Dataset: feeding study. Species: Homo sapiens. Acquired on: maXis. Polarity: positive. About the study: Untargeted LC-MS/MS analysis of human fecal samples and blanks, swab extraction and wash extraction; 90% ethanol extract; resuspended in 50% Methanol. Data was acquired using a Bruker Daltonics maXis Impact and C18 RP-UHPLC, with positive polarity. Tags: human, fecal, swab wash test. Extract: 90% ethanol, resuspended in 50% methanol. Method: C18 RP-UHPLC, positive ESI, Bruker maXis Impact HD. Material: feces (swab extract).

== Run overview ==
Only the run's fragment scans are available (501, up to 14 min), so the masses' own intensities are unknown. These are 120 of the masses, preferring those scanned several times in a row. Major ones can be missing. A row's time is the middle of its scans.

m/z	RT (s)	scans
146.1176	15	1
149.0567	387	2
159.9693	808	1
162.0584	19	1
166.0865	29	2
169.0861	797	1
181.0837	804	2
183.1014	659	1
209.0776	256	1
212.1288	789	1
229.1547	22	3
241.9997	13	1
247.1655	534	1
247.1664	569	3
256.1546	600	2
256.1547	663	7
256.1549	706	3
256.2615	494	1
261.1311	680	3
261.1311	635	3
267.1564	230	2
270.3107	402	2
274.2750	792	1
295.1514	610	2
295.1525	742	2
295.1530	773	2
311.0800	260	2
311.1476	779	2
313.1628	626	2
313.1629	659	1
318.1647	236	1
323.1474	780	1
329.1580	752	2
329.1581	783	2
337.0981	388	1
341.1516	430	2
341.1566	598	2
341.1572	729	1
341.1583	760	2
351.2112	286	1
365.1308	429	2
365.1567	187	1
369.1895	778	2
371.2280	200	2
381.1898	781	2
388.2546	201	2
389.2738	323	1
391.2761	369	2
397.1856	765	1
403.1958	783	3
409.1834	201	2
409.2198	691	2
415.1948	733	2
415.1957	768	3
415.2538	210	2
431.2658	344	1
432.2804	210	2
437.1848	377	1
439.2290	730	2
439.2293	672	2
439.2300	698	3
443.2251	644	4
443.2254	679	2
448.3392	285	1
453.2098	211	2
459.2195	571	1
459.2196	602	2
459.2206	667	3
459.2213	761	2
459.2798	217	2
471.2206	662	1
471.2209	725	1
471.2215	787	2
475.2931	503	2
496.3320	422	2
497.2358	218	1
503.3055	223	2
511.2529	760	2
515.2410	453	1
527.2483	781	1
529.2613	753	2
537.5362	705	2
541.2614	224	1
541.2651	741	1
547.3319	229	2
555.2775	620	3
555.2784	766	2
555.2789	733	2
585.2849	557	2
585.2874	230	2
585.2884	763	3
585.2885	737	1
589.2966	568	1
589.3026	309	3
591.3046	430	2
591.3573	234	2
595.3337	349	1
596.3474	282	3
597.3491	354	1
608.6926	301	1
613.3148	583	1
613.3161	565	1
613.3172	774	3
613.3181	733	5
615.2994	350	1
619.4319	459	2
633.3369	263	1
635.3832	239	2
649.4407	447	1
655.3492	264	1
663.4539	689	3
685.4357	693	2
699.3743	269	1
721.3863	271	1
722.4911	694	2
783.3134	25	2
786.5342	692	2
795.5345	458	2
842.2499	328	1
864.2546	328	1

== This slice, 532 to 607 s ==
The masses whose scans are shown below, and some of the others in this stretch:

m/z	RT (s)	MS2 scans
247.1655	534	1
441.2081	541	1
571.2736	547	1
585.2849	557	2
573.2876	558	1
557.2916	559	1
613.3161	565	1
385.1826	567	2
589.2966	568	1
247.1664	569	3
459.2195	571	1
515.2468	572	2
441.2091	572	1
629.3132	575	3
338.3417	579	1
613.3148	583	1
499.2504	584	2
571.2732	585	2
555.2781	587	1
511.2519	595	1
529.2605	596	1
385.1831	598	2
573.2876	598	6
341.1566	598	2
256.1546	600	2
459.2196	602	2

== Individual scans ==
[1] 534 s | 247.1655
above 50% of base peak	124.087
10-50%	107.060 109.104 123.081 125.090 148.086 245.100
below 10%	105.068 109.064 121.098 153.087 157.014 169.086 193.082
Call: Ion formula C12H19N6+; adduct and structure open. Confidence 0.92.
Assigned peaks:
- 105.068 = C8H9+
- 107.060 = C6H7N2+
- 124.087 = C6H10N3+
- 148.086 = C8H10N3+ (loss of C4H9N3)

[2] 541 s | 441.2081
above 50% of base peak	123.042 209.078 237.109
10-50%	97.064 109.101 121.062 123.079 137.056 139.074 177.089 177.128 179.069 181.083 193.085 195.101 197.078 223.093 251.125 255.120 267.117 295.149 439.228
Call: No confident formula. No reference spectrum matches.

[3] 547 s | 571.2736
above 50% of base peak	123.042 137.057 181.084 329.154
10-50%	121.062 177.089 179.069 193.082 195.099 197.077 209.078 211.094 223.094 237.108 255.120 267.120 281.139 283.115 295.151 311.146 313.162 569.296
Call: Tentative formulas, best first: C26H44NaO12+ 0.12. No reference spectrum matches.

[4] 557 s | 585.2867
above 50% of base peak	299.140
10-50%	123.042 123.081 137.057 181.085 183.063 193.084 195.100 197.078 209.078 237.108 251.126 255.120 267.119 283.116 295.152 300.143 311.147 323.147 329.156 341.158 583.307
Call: Tentative formulas, best first: C27H46NaO12+ 0.11. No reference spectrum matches.

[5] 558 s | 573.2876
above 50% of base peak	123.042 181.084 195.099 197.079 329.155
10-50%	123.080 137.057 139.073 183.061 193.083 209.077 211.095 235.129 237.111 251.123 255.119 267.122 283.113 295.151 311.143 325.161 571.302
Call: Tentative formulas, best first: C26H46NaO12+ 0.13. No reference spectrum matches.

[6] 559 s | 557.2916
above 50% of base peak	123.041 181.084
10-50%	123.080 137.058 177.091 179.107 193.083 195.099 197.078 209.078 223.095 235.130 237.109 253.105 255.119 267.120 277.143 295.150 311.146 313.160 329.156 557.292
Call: Tentative formulas, best first: C26H46NaO11+ 0.10. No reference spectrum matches.

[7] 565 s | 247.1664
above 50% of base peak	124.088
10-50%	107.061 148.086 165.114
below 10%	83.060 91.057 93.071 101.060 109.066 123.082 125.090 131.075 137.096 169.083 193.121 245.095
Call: Ion formula probably C12H19N6+. Confidence 0.74.
Assigned peaks:
- 83.060 = C4H7N2+
- 93.071 = C7H9+
- 107.061 = C6H7N2+
- 124.088 = C6H10N3+
- 148.086 = C8H10N3+ (loss of C4H9N3)
- 165.114 = C8H13N4+ (loss of C4H6N2)
- 193.121 = C8H13N6+ (loss of C4H6)

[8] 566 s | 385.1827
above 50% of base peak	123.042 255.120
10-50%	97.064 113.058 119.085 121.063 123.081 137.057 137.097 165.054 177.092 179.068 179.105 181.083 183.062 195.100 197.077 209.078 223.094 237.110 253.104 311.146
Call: Tentative formulas, best first: C17H30NaO8+ 0.13. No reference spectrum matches.

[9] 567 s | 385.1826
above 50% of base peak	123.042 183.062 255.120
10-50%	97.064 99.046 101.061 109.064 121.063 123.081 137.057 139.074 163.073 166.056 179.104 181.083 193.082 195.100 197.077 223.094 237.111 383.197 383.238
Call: Ion formula probably C17H30NaO8+. Confidence 0.60.
Assigned peaks:
- 101.061 = C5H9O2+
- 121.063 = C6H10NaO+
- 163.073 = C8H12NaO2+
- 179.104 = C9H16NaO2+
- 223.094 = C10H16NaO4+

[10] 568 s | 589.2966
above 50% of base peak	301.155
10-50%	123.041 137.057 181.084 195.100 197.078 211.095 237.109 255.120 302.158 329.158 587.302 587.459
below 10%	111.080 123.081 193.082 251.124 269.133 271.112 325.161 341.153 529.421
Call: Ion formula probably C33H41N4O6+. A better scan would help confirm this. Confidence 0.67.
Assigned peaks:
- 111.080 = C7H11O+
- 211.095 = C11H15O4+
- 251.124 = C9H19N2O6+
- 269.133 = C21H17+
- 271.112 = C20H15O+
- 301.155 = C17H21N2O3+
- 325.161 = C24H21O+
Possible structures for C33H40N4O6 [M+H]+ (probability):
- 0.16 CCC1=C(C)C(=Cc2[nH]c(Cc3[nH]c(C=C4NC(=O)C(CC)=C4C)c(C)c3CCC(=O)O)c(CCC(=O)O)c2C)NC1=O
- 0.12 CCC1=C(C)C(=Cc2[nH]c(Cc3[nH]c(C=C4NC(=O)C(C)=C4CC)c(C)c3CCC(=O)O)c(CCC(=O)O)c2C)NC1=O
- 0.04 CCC1=C(C)C(=O)N=C1Cc1[nH]c(Cc2[nH]c(CC3=NC(=O)C(C)=C3CC)c(C)c2CCC(=O)O)c(CCC(=O)O)c1C
- 0.68 something else

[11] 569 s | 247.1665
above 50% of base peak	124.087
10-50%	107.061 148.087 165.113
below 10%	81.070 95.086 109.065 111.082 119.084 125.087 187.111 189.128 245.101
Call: Ion formula probably C12H19N6+. Confidence 0.74.
Assigned peaks:
- 81.070 = C6H9+
- 95.086 = C7H11+
- 107.061 = C6H7N2+
- 124.087 = C6H10N3+
- 148.087 = C8H10N3+ (loss of C4H9N3)
- 165.113 = C8H13N4+ (loss of C4H6N2)

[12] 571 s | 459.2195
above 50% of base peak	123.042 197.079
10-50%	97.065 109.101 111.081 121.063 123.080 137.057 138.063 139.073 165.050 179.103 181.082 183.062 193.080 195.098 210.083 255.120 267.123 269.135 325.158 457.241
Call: Fragments with one fitting formula: 109.101 C8H13+. No confident formula. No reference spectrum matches.

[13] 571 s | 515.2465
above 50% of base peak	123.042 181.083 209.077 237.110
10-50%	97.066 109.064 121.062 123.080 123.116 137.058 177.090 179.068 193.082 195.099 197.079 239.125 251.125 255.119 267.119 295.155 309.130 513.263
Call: Ion formula probably C21H35N6O9+. This spectrum alone may not be enough to confirm it. Confidence 0.56.
Assigned peaks:
- 97.066 = C6H9O+
- 109.064 = C7H9O+
- 121.062 = C3H9N2O3+
- 123.116 = C9H15+

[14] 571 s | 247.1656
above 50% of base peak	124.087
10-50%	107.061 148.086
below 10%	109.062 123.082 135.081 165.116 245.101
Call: Ion formula probably C12H19N6+. Confidence 0.74.
Assigned peaks:
- 107.061 = C6H7N2+
- 124.087 = C6H10N3+
- 148.086 = C8H10N3+ (loss of C4H9N3)

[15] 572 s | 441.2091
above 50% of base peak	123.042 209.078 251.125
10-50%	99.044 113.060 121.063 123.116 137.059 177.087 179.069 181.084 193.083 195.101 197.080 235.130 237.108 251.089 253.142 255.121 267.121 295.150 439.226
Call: C20H34NaO9+; most likely C20H34O9 as [M+Na]+. No structure assigned. A better scan would help confirm this. Confidence 0.78.
Assigned peaks:
- 99.044 = C5H7O2+
- 113.060 = C6H9O2+
- 123.116 = C9H15+
- 177.087 = C9H14NaO2+
- 251.089 = C11H16NaO5+
- 251.125 = C12H20NaO4+

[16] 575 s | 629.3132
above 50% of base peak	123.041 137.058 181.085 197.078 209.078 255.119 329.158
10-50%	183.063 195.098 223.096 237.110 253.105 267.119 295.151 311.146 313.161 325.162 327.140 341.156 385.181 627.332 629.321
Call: Tentative formulas, best first: C29H50NaO13+ 0.11. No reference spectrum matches.

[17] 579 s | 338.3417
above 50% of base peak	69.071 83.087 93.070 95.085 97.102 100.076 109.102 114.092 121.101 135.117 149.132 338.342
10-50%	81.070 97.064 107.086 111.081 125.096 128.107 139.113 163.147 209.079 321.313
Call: C22H43NO, seen as [M+H]+: FA 22:1 amide. Class: fatty acid amide.
Assigned peaks:
- 69.071 = C5H9+
- 81.070 = C6H9+
- 83.087 = C6H11+
- 93.070 = C7H9+
- 95.085 = C7H11+
- 97.064 = C6H9O+
- 97.102 = C7H13+
- 100.076 = C5H10NO+
- 107.086 = C8H11+
- 109.102 = C8H13+
- 111.081 = C7H11O+
- 114.092 = C6H12NO+
- 121.101 = C9H13+
- 125.096 = C8H13O+
- 128.107 = C7H14NO+
- 135.117 = C10H15+
- 139.113 = C9H15O+
- 149.132 = C11H17+
- 163.147 = C12H19+
- 321.313 = C22H41O+ (loss of NH3)
- 338.342 = precursor

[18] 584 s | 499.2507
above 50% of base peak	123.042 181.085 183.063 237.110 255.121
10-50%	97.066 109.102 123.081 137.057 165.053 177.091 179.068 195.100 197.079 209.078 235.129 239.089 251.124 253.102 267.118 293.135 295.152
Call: Fragments with one fitting formula: 109.102 C8H13+. Tentative formulas, best first: C23H40NaO10+ 0.13. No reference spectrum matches.

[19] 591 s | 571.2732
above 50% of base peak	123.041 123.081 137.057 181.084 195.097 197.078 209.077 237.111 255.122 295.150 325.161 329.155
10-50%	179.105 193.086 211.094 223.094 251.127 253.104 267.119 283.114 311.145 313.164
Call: Tentative formulas, best first: C26H44NaO12+ 0.12. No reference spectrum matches.

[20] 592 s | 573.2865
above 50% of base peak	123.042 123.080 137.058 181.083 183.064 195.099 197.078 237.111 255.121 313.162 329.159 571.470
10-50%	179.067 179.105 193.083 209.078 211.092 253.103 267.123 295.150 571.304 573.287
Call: Tentative formulas, best first: C26H46NaO12+ 0.08. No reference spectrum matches.

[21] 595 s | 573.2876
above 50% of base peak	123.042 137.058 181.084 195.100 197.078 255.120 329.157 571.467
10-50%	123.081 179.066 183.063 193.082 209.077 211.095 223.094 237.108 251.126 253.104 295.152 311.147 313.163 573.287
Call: Tentative formulas, best first: C26H46NaO12+ 0.11. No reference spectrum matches.

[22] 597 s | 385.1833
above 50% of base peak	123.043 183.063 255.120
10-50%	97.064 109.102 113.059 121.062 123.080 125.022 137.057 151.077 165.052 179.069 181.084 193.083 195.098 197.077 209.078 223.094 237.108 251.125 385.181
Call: Fragments with one fitting formula: 109.102 C8H13+. Tentative formulas, best first: C17H30NaO8+ 0.14. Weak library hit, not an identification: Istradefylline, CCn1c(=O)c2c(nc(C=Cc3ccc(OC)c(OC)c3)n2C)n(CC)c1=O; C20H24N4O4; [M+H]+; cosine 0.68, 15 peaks.

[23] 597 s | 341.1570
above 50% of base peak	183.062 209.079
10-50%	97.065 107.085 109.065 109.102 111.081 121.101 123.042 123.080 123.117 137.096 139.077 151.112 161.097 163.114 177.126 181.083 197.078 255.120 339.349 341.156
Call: C15H26NaO7+; most likely C15H26O7 as [M+Na]+. No structure assigned. A better scan would help confirm this. Confidence 0.86.
Assigned peaks:
- 97.065 = C6H9O+
- 107.085 = C8H11+
- 109.065 = C7H9O+
- 109.102 = C8H13+
- 111.081 = C7H11O+
- 121.101 = C9H13+
- 123.117 = C9H15+
- 137.096 = C9H13O+
- 151.112 = C10H15O+
- 161.097 = C11H13O+
- 341.156 = precursor

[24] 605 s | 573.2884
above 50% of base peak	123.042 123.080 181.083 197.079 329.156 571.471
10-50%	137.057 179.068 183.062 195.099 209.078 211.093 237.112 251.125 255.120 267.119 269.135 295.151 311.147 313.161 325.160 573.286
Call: Tentative formulas, best first: C26H46NaO12+ 0.09. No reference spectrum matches.

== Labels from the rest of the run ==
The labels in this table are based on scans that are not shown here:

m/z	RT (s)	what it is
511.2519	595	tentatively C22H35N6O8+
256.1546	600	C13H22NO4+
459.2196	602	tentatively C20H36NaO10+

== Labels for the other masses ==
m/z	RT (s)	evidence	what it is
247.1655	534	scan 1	C12H19N6+
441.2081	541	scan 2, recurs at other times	unlabelled (perhaps background, or a peak's tail)
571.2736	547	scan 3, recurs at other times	unlabelled (perhaps background, or a peak's tail)
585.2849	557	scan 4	unlabelled
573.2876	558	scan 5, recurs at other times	unlabelled (perhaps background, or a peak's tail)
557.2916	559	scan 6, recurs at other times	unlabelled (perhaps background, or a peak's tail)
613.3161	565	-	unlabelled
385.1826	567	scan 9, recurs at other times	tentatively C17H30NaO8+ (perhaps background, or a peak's tail)
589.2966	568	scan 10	tentatively C33H41N4O6+
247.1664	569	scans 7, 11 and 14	tentatively C12H19N6+
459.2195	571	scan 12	unlabelled
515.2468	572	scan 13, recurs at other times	tentatively C21H35N6O9+ (perhaps background, or a peak's tail)
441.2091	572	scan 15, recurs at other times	probably C20H34O9 [M+Na]+ (perhaps background, or a peak's tail)
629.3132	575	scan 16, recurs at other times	unlabelled (perhaps background, or a peak's tail)
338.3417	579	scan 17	putatively FA 22:1 amide, C22H43NO [M+H]+, usually a lab contaminant
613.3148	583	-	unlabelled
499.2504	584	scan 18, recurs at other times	unlabelled (perhaps background, or a peak's tail)
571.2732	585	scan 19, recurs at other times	unlabelled (perhaps background, or a peak's tail)
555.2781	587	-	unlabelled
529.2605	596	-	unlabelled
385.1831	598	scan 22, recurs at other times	unlabelled (perhaps background, or a peak's tail)
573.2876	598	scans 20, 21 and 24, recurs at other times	unlabelled (perhaps background, or a peak's tail)
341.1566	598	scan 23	probably C15H26O7 [M+Na]+